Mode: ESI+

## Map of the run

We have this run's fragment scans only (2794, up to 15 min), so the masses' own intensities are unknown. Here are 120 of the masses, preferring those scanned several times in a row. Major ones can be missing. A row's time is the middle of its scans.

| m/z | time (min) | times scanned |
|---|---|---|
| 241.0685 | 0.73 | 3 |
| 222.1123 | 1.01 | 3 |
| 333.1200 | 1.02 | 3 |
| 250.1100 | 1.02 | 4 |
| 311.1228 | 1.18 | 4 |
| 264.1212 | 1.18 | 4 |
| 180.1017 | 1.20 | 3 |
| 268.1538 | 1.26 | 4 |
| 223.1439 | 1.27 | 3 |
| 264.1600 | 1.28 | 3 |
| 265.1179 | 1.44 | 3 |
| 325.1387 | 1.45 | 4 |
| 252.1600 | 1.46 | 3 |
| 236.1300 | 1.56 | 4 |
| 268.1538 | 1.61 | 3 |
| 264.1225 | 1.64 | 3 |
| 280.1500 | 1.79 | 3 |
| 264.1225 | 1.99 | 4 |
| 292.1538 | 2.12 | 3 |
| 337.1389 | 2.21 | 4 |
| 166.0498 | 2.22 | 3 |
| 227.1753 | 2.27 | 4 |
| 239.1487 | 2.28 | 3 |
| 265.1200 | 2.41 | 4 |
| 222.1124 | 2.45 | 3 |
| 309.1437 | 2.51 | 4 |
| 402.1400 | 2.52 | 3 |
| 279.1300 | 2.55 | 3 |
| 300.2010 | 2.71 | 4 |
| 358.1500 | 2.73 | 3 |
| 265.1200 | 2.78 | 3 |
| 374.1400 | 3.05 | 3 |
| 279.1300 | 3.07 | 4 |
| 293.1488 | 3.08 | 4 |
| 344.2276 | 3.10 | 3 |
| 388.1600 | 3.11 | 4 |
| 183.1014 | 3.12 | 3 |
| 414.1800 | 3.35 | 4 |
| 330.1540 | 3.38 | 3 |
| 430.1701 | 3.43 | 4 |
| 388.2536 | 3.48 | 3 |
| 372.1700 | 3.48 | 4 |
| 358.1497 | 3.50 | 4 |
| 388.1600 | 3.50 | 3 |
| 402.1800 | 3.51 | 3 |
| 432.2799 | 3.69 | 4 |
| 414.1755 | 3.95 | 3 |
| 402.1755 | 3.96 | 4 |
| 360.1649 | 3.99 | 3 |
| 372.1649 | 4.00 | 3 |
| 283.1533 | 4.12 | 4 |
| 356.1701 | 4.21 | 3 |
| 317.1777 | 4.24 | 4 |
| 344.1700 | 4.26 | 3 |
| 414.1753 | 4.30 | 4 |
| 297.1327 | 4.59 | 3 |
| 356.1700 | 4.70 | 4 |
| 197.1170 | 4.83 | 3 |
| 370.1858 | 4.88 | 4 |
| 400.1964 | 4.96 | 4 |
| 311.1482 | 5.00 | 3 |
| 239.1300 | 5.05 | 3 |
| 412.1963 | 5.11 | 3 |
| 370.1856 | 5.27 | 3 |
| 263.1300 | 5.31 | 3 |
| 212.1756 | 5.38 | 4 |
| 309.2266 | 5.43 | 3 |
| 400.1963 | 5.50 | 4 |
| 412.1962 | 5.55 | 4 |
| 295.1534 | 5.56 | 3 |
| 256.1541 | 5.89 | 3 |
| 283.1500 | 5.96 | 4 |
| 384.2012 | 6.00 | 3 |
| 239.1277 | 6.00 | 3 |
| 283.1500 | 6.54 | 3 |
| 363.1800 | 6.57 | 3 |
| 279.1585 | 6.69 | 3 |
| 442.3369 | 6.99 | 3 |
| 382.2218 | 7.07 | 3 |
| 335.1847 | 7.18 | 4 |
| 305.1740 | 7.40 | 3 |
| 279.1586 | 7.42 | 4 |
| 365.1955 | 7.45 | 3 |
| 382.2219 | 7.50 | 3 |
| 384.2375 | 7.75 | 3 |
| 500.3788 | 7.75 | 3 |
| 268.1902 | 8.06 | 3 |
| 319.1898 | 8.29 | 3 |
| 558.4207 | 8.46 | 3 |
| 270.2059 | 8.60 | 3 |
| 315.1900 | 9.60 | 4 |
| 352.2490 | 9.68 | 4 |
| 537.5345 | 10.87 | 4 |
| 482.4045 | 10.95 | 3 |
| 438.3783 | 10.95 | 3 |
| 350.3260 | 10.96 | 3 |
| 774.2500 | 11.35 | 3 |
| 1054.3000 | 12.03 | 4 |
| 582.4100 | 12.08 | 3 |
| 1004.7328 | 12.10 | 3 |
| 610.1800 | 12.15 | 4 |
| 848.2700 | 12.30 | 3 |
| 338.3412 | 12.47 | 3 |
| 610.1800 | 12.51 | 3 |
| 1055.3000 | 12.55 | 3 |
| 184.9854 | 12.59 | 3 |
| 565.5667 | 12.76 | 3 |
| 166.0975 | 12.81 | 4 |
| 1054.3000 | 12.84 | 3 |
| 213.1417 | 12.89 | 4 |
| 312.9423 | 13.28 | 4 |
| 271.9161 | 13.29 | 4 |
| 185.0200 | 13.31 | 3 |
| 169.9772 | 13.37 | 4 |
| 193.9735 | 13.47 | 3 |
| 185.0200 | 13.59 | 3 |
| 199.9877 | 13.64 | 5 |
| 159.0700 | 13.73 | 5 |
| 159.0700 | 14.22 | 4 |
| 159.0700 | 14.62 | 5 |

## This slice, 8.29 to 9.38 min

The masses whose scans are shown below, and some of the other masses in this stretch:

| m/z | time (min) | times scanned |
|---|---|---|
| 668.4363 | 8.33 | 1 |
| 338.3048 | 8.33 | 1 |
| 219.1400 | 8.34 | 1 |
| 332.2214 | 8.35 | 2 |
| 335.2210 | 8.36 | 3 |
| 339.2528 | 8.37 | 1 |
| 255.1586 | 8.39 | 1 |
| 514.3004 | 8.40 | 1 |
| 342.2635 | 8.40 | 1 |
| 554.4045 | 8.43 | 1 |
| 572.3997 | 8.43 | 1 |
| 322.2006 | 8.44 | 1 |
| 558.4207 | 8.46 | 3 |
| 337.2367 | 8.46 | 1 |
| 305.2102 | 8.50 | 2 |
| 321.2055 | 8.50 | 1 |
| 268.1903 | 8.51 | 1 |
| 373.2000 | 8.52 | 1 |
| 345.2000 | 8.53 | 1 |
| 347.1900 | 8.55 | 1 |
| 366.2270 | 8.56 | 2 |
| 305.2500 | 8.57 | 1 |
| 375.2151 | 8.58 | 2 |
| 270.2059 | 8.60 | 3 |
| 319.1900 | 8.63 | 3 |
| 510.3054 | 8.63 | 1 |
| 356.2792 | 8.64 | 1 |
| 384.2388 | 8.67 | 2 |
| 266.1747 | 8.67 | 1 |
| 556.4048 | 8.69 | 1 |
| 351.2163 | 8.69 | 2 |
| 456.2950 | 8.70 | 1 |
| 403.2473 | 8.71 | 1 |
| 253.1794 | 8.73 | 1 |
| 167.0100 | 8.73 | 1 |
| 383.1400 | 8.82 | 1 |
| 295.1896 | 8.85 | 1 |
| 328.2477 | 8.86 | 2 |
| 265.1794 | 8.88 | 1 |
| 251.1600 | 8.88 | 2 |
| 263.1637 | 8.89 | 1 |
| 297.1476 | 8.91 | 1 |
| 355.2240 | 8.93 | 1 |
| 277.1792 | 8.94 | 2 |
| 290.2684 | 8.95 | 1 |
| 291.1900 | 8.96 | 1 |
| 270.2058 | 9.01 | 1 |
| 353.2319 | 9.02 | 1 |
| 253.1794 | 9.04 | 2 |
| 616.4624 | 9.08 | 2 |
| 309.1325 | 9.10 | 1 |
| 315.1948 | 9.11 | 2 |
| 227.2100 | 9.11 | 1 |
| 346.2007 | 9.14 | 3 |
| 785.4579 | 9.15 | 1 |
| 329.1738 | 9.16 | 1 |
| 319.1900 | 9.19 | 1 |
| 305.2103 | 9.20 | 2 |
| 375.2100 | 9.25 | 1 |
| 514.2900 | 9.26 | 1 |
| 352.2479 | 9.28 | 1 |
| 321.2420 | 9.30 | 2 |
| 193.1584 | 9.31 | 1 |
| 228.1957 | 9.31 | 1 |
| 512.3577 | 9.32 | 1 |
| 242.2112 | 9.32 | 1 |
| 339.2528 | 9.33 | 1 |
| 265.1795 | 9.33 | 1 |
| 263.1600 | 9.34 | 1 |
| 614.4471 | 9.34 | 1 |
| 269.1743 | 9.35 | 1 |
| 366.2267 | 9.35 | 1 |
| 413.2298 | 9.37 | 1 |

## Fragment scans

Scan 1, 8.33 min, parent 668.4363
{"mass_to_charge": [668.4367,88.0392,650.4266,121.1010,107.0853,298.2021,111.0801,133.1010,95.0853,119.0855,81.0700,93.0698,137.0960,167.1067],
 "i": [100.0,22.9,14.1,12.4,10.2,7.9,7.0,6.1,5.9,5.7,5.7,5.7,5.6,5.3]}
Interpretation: Composition C36H62NO10+; not identified further.
Assigned peaks: 668.4367: C36H62NO10+ (precursor) | 650.4266: C36H60NO9+ (loss of H2O) | 167.1067: C10H15O2+ | 137.0960: C9H13O+ | 119.0855: C9H11+ | 111.0801: C7H11O+ | 107.0853: C8H11+ | 95.0853: C7H11+ | 93.0698: C7H9+ | 88.0392: C3H6NO2+ | 81.0700: C6H9+

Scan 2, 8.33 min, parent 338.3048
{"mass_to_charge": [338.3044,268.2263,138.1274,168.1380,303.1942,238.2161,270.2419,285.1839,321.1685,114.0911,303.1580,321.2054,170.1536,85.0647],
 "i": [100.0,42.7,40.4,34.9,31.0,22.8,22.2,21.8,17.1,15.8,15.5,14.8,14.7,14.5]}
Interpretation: Composition C21H40NO2+; not identified further.
Assigned peaks: 338.3044: C21H40NO2+ (precursor) | 270.2419: C16H32NO2+ (loss of C5H8) | 268.2263: C16H30NO2+ (loss of C5H10) | 238.2161: C15H28NO+ | 170.1536: C10H20NO+ | 168.1380: C10H18NO+ | 138.1274: C9H16N+ | 114.0911: C6H12NO+ | 85.0647: C5H9O+

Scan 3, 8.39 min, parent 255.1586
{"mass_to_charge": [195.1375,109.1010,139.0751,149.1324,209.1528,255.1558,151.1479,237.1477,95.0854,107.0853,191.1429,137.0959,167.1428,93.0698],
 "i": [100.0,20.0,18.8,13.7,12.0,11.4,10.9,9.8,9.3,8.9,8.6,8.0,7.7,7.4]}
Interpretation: Composition C14H23O4+; not identified further.
Assigned peaks: 255.1558: C14H23O4+ (precursor) | 237.1477: C14H21O3+ (loss of H2O) | 209.1528: C13H21O2+ (loss of CH2O2) | 195.1375: C12H19O2+ (loss of C2H4O2) | 191.1429: C13H19O+ (loss of CH2O2 + H2O) | 167.1428: C11H19O+ (loss of C3H4O3) | 151.1479: C11H19+ | 149.1324: C11H17+ | 139.0751: C8H11O2+ | 137.0959: C9H13O+ | 109.1010: C8H13+ | 107.0853: C8H11+ | 95.0854: C7H11+ | 93.0698: C7H9+

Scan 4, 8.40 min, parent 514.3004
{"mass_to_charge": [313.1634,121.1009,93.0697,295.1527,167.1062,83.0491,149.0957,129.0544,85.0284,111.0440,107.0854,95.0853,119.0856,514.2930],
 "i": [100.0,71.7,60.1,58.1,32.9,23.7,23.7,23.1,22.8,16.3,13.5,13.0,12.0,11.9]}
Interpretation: C26H44NO9+; most likely C26H40O9 as [M+NH4]+. No structure assigned.
Assigned peaks: 313.1634: C16H25O6+ | 295.1527: C16H23O5+ | 167.1062: C10H15O2+ | 149.0957: C10H13O+ | 129.0544: C6H9O3+ | 119.0856: C9H11+ | 111.0440: C6H7O2+ | 107.0854: C8H11+ | 95.0853: C7H11+ | 93.0697: C7H9+ | 85.0284: C4H5O2+ | 83.0491: C5H7O+

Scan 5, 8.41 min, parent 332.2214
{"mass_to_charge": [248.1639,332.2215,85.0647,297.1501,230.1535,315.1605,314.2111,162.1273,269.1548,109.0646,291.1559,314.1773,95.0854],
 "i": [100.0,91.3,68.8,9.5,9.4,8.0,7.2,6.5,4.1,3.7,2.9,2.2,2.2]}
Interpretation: Composition C20H30NO3+; not identified further.
Assigned peaks: 332.2215: C20H30NO3+ (precursor) | 314.2111: C20H28NO2+ (loss of H2O) | 248.1639: C15H22NO2+ (loss of C5H8O) | 230.1535: C15H20NO+ | 162.1273: C11H16N+ | 85.0647: C5H9O+

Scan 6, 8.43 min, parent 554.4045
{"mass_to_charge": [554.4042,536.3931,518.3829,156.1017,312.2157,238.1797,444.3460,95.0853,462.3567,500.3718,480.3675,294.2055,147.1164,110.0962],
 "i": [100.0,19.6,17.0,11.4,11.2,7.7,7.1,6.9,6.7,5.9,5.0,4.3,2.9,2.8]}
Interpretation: C31H56NO7+; most likely C31H55NO7 as [M+H]+. No structure assigned.
Assigned peaks: 554.4042: C31H56NO7+ (precursor) | 536.3931: C31H54NO6+ (loss of H2O) | 518.3829: C31H52NO5+ (loss of 2 H2O) | 500.3718: C31H50NO4+ (loss of 3 H2O) | 480.3675: C28H50NO5+ (loss of C3H6O2) | 462.3567: C28H48NO4+ (loss of C3H8O3) | 444.3460: C28H46NO3+ | 312.2157: C17H30NO4+ | 294.2055: C17H28NO3+ | 238.1797: C14H24NO2+ | 156.1017: C8H14NO2+ | 147.1164: C11H15+ | 110.0962: C7H12N+ | 95.0853: C7H11+

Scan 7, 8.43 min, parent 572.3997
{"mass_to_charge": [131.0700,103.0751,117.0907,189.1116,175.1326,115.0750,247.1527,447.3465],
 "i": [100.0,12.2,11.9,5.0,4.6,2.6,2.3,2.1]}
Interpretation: C27H58NO11+; most likely C27H54O11 as [M+NH4]+. No structure assigned. Likely class: Organooxygen compounds.
Possible structures for C27H54O11 [M+NH4]+ (probability): CC(O)COC(C)COC(C)COC(C)COC(C)COC(C)COC(C)COC(C)COC(C)C(=O)O (in silico), p=0.21 | CC(O)COC(C)COC(C)COC(C)C(=O)OC(C)COC(C)COC(C)COC(C)COC(C)CO, p=0.06 | CC(O)COC(C)COC(C)COC(C)COC(C)COC(C)COC(C)COC(C)COCCC(=O)O, p=0.04 | not listed, p=0.69
Assigned peaks: 189.1116: C9H17O4+ | 175.1326: C9H19O3+ | 131.0700: C6H11O3+ | 117.0907: C6H13O2+ | 103.0751: C5H11O2+

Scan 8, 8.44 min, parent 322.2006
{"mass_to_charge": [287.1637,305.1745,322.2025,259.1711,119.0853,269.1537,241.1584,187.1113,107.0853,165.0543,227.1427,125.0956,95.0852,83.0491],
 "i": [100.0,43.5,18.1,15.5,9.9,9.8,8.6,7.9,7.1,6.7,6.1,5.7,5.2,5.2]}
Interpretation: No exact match. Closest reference: Psilostachyin B, C=C1C(=O)OC2C1CCC(C)=C1CCC(=O)OC12C ([M+NH4]+ 280.1543), shifted by +42.0470 (+C3H6). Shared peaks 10, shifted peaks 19. Likely C18H24O4, observed as [M+NH4]+. The formula is firmer than the structure.
Assigned peaks: 322.2025: C18H28NO4+ (precursor) | 305.1745: C18H25O4+ (loss of NH3) | 287.1637: C18H23O3+ (loss of H2O + NH3) | 269.1537: C18H21O2+ (loss of 2 H2O + NH3) | 241.1584: C17H21O+ | 227.1427: C16H19O+ | 187.1113: C13H15O+ | 119.0853: C9H11+ | 107.0853: C8H11+

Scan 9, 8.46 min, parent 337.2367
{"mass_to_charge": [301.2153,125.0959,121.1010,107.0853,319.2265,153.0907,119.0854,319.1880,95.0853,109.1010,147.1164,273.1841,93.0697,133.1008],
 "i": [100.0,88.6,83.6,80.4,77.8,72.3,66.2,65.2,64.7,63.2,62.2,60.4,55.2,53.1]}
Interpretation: Composition C20H33O4+; not identified further.
Assigned peaks: 319.2265: C20H31O3+ (loss of H2O) | 301.2153: C20H29O2+ (loss of 2 H2O) | 273.1841: C18H25O2+ | 153.0907: C9H13O2+ | 147.1164: C11H15+ | 125.0959: C8H13O+ | 119.0854: C9H11+ | 109.1010: C8H13+ | 107.0853: C8H11+ | 95.0853: C7H11+ | 93.0697: C7H9+

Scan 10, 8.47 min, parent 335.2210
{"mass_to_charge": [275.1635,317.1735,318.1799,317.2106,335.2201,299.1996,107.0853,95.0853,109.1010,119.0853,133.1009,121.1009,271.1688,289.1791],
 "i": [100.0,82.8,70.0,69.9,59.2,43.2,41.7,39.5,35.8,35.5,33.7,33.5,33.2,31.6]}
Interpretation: Composition C20H31O4+; not identified further.
Assigned peaks: 335.2201: C20H31O4+ (precursor) | 317.2106: C20H29O3+ (loss of H2O) | 299.1996: C20H27O2+ (loss of 2 H2O) | 289.1791: C18H25O3+ (loss of C2H6O) | 275.1635: C17H23O3+ (loss of C3H8O) | 271.1688: C18H23O2+ | 119.0853: C9H11+ | 109.1010: C8H13+ | 107.0853: C8H11+ | 95.0853: C7H11+

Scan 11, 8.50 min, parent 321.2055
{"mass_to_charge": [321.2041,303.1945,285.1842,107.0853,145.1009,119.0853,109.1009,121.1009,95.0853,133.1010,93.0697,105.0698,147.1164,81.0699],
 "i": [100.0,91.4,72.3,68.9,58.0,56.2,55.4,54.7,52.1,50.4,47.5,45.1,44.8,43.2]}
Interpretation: Composition C19H29O4+; not identified further.
Assigned peaks: 321.2041: C19H29O4+ (precursor) | 303.1945: C19H27O3+ (loss of H2O) | 285.1842: C19H25O2+ (loss of 2 H2O) | 147.1164: C11H15+ | 119.0853: C9H11+ | 109.1009: C8H13+ | 107.0853: C8H11+ | 105.0698: C8H9+ | 95.0853: C7H11+ | 93.0697: C7H9+ | 81.0699: C6H9+

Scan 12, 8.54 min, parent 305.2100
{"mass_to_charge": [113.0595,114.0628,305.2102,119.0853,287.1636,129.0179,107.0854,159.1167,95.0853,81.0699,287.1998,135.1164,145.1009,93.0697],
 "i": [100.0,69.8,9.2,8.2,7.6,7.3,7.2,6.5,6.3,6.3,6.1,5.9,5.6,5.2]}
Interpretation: Composition C19H29O3+; not identified further.
Assigned peaks: 305.2102: C19H29O3+ (precursor) | 287.1998: C19H27O2+ (loss of H2O) | 135.1164: C10H15+ | 119.0853: C9H11+ | 113.0595: C6H9O2+ | 107.0854: C8H11+ | 95.0853: C7H11+ | 93.0697: C7H9+ | 81.0699: C6H9+

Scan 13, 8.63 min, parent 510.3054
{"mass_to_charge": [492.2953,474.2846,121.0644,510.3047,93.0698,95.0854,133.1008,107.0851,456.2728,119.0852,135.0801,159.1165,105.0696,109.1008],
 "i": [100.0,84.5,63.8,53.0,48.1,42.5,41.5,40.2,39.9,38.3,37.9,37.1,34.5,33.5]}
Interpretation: Composition C27H44NO8+; not identified further.
Assigned peaks: 510.3047: C27H44NO8+ (precursor) | 492.2953: C27H42NO7+ (loss of H2O) | 474.2846: C27H40NO6+ (loss of 2 H2O) | 456.2728: C27H38NO5+ (loss of 3 H2O) | 121.0644: C8H9O+ | 119.0852: C9H11+ | 109.1008: C8H13+ | 107.0851: C8H11+ | 105.0696: C8H9+ | 95.0854: C7H11+ | 93.0698: C7H9+

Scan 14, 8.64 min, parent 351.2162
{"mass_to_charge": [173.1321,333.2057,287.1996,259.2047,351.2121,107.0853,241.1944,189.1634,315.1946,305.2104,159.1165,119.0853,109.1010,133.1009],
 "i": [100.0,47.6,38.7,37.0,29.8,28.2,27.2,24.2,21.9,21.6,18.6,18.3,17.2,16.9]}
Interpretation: C20H31O5+; most likely C20H30O5 as [M+H]+. No structure assigned.
Assigned peaks: 351.2121: C20H31O5+ (precursor) | 333.2057: C20H29O4+ (loss of H2O) | 315.1946: C20H27O3+ (loss of 2 H2O) | 305.2104: C19H29O3+ (loss of CH2O2) | 287.1996: C19H27O2+ (loss of CH2O2 + H2O) | 259.2047: C18H27O+ (loss of C2H4O4) | 241.1944: C18H25+ | 189.1634: C14H21+ | 173.1321: C13H17+ | 119.0853: C9H11+ | 109.1010: C8H13+ | 107.0853: C8H11+

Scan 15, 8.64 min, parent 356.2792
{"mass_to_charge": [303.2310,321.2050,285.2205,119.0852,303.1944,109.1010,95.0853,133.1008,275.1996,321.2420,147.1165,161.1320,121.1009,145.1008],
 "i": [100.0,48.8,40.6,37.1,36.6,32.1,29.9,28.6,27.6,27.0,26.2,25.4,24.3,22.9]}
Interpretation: C20H38NO4+; most likely C20H34O4 as [M+NH4]+. No structure assigned.
Assigned peaks: 321.2420: C20H33O3+ (loss of H2O + NH3) | 303.2310: C20H31O2+ (loss of 2 H2O + NH3) | 285.2205: C20H29O+ | 275.1996: C18H27O2+ | 161.1320: C12H17+ | 147.1165: C11H15+ | 119.0852: C9H11+ | 109.1010: C8H13+ | 95.0853: C7H11+

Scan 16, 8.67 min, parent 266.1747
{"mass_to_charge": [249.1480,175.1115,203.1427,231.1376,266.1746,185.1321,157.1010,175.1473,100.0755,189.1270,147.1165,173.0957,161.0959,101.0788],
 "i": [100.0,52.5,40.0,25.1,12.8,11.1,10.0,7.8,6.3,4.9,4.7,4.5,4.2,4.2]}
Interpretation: Composition C15H24NO3+; not identified further.
Assigned peaks: 266.1746: C15H24NO3+ (precursor) | 249.1480: C15H21O3+ (loss of NH3) | 231.1376: C15H19O2+ (loss of H2O + NH3) | 203.1427: C14H19O+ (loss of CH5NO2) | 189.1270: C13H17O+ (loss of C2H7NO2) | 185.1321: C14H17+ | 175.1473: C13H19+ (loss of C2H5NO3) | 175.1115: C12H15O+ (loss of C3H9NO2) | 173.0957: C12H13O+ | 161.0959: C11H13O+ | 157.1010: C12H13+ | 147.1165: C11H15+

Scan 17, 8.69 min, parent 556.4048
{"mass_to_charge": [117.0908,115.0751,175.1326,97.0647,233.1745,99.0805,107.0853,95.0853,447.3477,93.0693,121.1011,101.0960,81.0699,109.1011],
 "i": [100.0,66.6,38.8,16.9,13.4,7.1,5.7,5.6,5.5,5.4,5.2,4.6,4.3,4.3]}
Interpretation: C27H58NO10+; most likely C27H54O10 as [M+NH4]+. No structure assigned.
Assigned peaks: 233.1745: C12H25O4+ | 175.1326: C9H19O3+ | 117.0908: C6H13O2+ | 115.0751: C6H11O2+ | 109.1011: C8H13+ | 107.0853: C8H11+ | 101.0960: C6H13O+ | 99.0805: C6H11O+ | 97.0647: C6H9O+ | 95.0853: C7H11+ | 93.0693: C7H9+ | 81.0699: C6H9+

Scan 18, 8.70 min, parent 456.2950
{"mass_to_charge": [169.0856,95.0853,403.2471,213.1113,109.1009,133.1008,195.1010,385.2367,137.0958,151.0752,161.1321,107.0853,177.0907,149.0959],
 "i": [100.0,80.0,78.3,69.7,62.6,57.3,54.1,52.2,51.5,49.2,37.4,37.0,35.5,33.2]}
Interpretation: C24H42NO7+; most likely C24H38O7 as [M+NH4]+. No structure assigned.
Assigned peaks: 403.2471: C24H35O5+ (loss of 2 H2O + NH3) | 385.2367: C24H33O4+ | 213.1113: C11H17O4+ | 195.1010: C11H15O3+ | 177.0907: C11H13O2+ | 169.0856: C9H13O3+ | 161.1321: C12H17+ | 151.0752: C9H11O2+ | 149.0959: C10H13O+ | 137.0958: C9H13O+ | 109.1009: C8H13+ | 107.0853: C8H11+ | 95.0853: C7H11+

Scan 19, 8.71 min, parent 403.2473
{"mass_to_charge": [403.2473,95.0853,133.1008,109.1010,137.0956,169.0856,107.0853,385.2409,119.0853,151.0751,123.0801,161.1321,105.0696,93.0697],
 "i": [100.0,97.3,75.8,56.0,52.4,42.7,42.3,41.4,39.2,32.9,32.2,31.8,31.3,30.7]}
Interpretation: Appears at about the same time as scan 18, and the two masses fit one molecule, C24H38O7, as [M+NH4]+ there and [M+H-2H2O]+ here. So this ion is probably C24H35O5+.
Assigned peaks: 403.2473: C24H35O5+ (precursor) | 161.1321: C12H17+ | 151.0751: C9H11O2+ | 137.0956: C9H13O+ | 119.0853: C9H11+ | 109.1010: C8H13+ | 107.0853: C8H11+ | 105.0696: C8H9+ | 95.0853: C7H11+ | 93.0697: C7H9+

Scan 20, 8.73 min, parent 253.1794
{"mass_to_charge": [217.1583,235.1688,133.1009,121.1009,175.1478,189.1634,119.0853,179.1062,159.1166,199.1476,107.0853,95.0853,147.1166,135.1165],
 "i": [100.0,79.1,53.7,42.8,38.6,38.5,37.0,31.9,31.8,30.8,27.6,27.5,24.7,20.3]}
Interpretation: Composition C15H25O3+; not identified further.
Assigned peaks: 235.1688: C15H23O2+ (loss of H2O) | 217.1583: C15H21O+ (loss of 2 H2O) | 199.1476: C15H19+ (loss of 3 H2O) | 189.1634: C14H21+ (loss of CH2O2 + H2O) | 179.1062: C11H15O2+ (loss of C4H10O) | 175.1478: C13H19+ (loss of C2H6O3) | 147.1166: C11H15+ | 135.1165: C10H15+ | 119.0853: C9H11+ | 107.0853: C8H11+ | 95.0853: C7H11+

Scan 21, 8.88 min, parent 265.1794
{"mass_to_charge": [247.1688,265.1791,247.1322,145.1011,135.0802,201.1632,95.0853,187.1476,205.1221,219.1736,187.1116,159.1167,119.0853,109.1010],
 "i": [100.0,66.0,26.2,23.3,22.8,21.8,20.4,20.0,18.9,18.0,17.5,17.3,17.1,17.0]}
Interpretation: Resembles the [M+H]+ spectrum of 1,7,7-Trimethyl-1,2,3,3a,5a,6,7,8-Octahydrocyclopenta[c]pentalene-4-Carboxylic Acid (CC1CCC2C(C(=O)O)=CC3CC(C)(C)CC132, m/z 235.1693); the precursor differs by +CH2O. 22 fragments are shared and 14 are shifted. Formula C16H24O3, [M+H]+. Treat the relationship as a lead only.
Assigned peaks: 265.1791: C16H25O3+ (precursor) | 247.1688: C16H23O2+ (loss of H2O) | 219.1736: C15H23O+ (loss of CH2O2) | 205.1221: C13H17O2+ (loss of C3H8O) | 187.1116: C13H15O+ | 119.0853: C9H11+ | 109.1010: C8H13+ | 95.0853: C7H11+

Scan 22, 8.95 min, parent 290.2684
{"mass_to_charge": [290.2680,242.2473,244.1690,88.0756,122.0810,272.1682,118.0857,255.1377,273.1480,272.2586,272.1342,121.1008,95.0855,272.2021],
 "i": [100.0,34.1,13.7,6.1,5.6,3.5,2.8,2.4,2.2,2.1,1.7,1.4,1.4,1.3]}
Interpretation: Best ion formula, uncertain: C16H36NO3+.
Assigned peaks: 290.2680: C16H36NO3+ (precursor) | 272.2586: C16H34NO2+ (loss of H2O) | 242.2473: C15H32NO+ (loss of CH4O2) | 122.0810: C4H12NO3+ | 118.0857: C5H12NO2+ | 95.0855: C7H11+ | 88.0756: C4H10NO+

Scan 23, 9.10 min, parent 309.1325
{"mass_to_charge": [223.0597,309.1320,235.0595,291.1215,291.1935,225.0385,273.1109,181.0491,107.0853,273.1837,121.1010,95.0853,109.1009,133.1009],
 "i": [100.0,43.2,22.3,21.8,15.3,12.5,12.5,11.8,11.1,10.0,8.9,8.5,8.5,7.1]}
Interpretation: C16H21O6+; most likely C16H20O6 as [M+H]+. No structure assigned.
Possible structures for C16H20O6 [M+H]+ (probability): Monocerin, CCCC1CC2OC(=O)c3c(cc(OC)c(OC)c3O)C2O1, p=0.17 | not listed, p=0.83
Assigned peaks: 309.1320: C16H21O6+ (precursor) | 291.1215: C16H19O5+ (loss of H2O) | 273.1109: C16H17O4+ (loss of 2 H2O) | 235.0595: C12H11O5+ (loss of C4H10O) | 225.0385: C10H9O6+ (loss of C6H12) | 223.0597: C11H11O5+ (loss of C5H10O) | 181.0491: C9H9O4+ | 109.1009: C8H13+ | 107.0853: C8H11+ | 95.0853: C7H11+

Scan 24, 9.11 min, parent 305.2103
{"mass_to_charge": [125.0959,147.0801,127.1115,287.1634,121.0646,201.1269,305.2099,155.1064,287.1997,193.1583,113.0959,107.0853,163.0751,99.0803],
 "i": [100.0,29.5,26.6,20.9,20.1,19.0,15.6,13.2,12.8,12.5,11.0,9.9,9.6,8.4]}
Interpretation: Composition C19H29O3+; not identified further.
Assigned peaks: 305.2099: C19H29O3+ (precursor) | 287.1997: C19H27O2+ (loss of H2O) | 201.1269: C14H17O+ | 193.1583: C13H21O+ | 163.0751: C10H11O2+ | 155.1064: C9H15O2+ | 147.0801: C10H11O+ | 127.1115: C8H15O+ | 125.0959: C8H13O+ | 121.0646: C8H9O+ | 113.0959: C7H13O+ | 107.0853: C8H11+ | 99.0803: C6H11O+

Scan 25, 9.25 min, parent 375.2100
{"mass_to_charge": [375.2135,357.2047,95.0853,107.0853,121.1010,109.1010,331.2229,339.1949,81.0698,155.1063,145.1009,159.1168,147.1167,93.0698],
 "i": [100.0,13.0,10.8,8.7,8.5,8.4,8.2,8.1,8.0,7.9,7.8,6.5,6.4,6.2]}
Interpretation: By mass alone: 155.1063 C9H15O2+, 147.1167 C11H15+, 109.1010 C8H13+, 107.0853 C8H11+, 95.0853 C7H11+, 93.0698 C7H9+, 81.0698 C6H9+.

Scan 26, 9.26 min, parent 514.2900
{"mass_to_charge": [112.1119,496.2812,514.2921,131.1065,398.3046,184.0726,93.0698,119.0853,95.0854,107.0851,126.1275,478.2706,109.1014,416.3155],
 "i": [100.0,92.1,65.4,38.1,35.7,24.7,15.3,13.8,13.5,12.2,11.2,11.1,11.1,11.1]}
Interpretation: By mass alone: 131.1065 C7H15O2+, 126.1275 C8H16N+, 119.0853 C9H11+, 112.1119 C7H14N+, 109.1014 C8H13+, 107.0851 C8H11+, 95.0854 C7H11+, 93.0698 C7H9+.

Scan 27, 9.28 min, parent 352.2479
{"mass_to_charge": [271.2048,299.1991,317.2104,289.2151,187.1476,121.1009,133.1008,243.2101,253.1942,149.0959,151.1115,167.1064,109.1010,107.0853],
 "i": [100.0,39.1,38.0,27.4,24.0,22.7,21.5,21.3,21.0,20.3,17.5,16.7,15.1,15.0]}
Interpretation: C20H34NO4+; most likely C20H30O4 as [M+NH4]+. No structure assigned.
Assigned peaks: 317.2104: C20H29O3+ (loss of H2O + NH3) | 299.1991: C20H27O2+ (loss of 2 H2O + NH3) | 289.2151: C19H29O2+ (loss of CH5NO2) | 271.2048: C19H27O+ | 253.1942: C19H25+ | 243.2101: C18H27+ | 187.1476: C14H19+ | 167.1064: C10H15O2+ | 151.1115: C10H15O+ | 149.0959: C10H13O+ | 109.1010: C8H13+ | 107.0853: C8H11+

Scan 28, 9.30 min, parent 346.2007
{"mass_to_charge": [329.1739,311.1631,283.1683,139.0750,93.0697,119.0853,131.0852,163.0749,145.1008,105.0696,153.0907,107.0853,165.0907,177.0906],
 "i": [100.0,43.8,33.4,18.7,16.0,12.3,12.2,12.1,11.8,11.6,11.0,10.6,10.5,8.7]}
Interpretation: C20H28NO4+; most likely C20H24O4 as [M+NH4]+. No structure assigned.
Possible structures for C20H24O4 [M+NH4]+ (probability): CC1CCC2=C(C(=O)OC2)C2C=CC2C1(C)CCC1=CCOC1=O, p=0.10 | Crocetin, CC(C=CC=C(C)C(=O)O)=CC=CC=C(C)C=CC=C(C)C(=O)O, p=0.08 | not listed, p=0.82
Assigned peaks: 329.1739: C20H25O4+ (loss of NH3) | 311.1631: C20H23O3+ (loss of H2O + NH3) | 283.1683: C19H23O2+ (loss of CH5NO2) | 177.0906: C11H13O2+ | 165.0907: C10H13O2+ | 163.0749: C10H11O2+ | 153.0907: C9H13O2+ | 139.0750: C8H11O2+ | 131.0852: C10H11+ | 119.0853: C9H11+ | 107.0853: C8H11+ | 105.0696: C8H9+ | 93.0697: C7H9+

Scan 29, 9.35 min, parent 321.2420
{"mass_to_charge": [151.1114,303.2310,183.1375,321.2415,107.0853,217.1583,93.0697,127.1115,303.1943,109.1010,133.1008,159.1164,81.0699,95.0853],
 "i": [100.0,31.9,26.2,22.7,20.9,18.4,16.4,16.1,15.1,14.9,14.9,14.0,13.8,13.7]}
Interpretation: Composition C20H33O3+; not identified further.
Assigned peaks: 321.2415: C20H33O3+ (precursor) | 303.2310: C20H31O2+ (loss of H2O) | 217.1583: C15H21O+ | 183.1375: C11H19O2+ | 151.1114: C10H15O+ | 127.1115: C8H15O+ | 109.1010: C8H13+ | 107.0853: C8H11+ | 95.0853: C7H11+ | 93.0697: C7H9+ | 81.0699: C6H9+

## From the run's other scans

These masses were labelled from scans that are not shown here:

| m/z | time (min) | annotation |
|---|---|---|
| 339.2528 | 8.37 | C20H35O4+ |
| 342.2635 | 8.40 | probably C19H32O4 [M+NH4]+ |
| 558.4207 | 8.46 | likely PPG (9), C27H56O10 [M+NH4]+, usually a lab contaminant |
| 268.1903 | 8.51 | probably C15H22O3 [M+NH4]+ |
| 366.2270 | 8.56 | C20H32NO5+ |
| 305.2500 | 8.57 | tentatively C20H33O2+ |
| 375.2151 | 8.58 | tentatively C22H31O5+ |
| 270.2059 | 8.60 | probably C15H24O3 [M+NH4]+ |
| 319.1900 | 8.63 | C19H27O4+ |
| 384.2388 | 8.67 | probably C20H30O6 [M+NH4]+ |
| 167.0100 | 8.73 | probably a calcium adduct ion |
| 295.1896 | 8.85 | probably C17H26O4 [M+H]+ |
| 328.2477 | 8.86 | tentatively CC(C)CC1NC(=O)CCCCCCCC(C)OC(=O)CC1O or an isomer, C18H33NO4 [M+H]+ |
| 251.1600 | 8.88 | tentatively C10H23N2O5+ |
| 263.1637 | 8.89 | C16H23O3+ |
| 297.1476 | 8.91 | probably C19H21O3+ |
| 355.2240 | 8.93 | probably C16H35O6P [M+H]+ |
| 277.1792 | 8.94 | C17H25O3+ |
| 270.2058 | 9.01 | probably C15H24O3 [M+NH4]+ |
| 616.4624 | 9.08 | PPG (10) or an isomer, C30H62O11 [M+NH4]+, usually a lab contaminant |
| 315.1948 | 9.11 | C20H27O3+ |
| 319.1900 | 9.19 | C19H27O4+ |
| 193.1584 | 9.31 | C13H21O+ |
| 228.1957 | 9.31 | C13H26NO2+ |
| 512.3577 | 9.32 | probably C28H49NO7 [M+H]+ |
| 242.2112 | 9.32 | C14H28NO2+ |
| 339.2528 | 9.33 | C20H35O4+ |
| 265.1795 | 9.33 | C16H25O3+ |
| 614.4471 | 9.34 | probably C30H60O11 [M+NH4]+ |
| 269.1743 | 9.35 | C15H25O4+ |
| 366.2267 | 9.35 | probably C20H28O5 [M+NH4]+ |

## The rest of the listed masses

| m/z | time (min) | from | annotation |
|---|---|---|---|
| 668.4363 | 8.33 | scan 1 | C36H62NO10+ |
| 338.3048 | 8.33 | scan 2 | C21H40NO2+ |
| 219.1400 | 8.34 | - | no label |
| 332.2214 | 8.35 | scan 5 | C20H30NO3+ |
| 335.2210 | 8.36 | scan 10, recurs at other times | C20H31O4+ (perhaps background, or a peak's tail) |
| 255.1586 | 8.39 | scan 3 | C14H23O4+ |
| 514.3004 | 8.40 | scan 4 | probably C26H40O9 [M+NH4]+ |
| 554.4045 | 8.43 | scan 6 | probably C31H55NO7 [M+H]+ |
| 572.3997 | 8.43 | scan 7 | probably C27H54O11 [M+NH4]+ |
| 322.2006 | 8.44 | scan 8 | probably C18H24O4 [M+NH4]+ |
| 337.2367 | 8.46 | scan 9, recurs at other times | C20H33O4+ (perhaps background, or a peak's tail) |
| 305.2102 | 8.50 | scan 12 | C19H29O3+ |
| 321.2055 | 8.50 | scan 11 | C19H29O4+ |
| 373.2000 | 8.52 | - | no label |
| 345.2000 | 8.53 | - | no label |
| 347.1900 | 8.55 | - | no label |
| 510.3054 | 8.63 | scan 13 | C27H44NO8+ |
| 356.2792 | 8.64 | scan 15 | probably C20H34O4 [M+NH4]+ |
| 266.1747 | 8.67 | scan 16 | C15H24NO3+ |
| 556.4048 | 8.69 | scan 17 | probably C27H54O10 [M+NH4]+ |
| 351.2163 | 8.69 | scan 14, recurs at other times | probably C20H30O5 [M+H]+ (perhaps background, or a peak's tail) |
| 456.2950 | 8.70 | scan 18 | probably C24H38O7 [M+NH4]+ |
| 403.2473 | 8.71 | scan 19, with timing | probably [M+H-2H2O]+ of the molecule that gives 456.2950 (C24H38O7) |
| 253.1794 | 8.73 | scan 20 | C15H25O3+ |
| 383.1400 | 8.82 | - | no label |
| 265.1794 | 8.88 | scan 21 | probably C16H24O3 [M+H]+ |
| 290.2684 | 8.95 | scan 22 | tentatively C16H36NO3+ |
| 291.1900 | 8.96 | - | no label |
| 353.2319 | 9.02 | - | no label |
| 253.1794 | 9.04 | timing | probably [M+H]+ of the molecule that gives 270.2058 (C15H24O3) |
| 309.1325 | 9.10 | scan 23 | probably C16H20O6 [M+H]+ |
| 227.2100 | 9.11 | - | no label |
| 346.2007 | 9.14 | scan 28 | probably C20H24O4 [M+NH4]+ |
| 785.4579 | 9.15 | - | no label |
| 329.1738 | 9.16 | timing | probably [M+H]+ of the molecule that gives 346.2007 (C20H24O4) |
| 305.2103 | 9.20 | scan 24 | C19H29O3+ |
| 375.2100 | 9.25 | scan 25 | no label |
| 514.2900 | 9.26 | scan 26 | no label |
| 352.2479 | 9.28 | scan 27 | probably C20H30O4 [M+NH4]+ |
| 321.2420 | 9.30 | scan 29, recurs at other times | C20H33O3+ (perhaps background, or a peak's tail) |
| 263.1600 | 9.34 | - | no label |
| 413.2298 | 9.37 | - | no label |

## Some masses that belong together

- At 8.70 min, 2 masses probably come from one molecule, C24H38O7: 456.2950 [M+NH4]+ and 403.2473 [M+H-2H2O]+.
- At 9.01 min, 2 masses probably come from one molecule, C15H24O3: 270.2058 [M+NH4]+ and 253.1794 [M+H]+.
- At 9.14 min, 2 masses probably come from one molecule, C20H24O4: 346.2007 [M+NH4]+ and 329.1738 [M+H]+.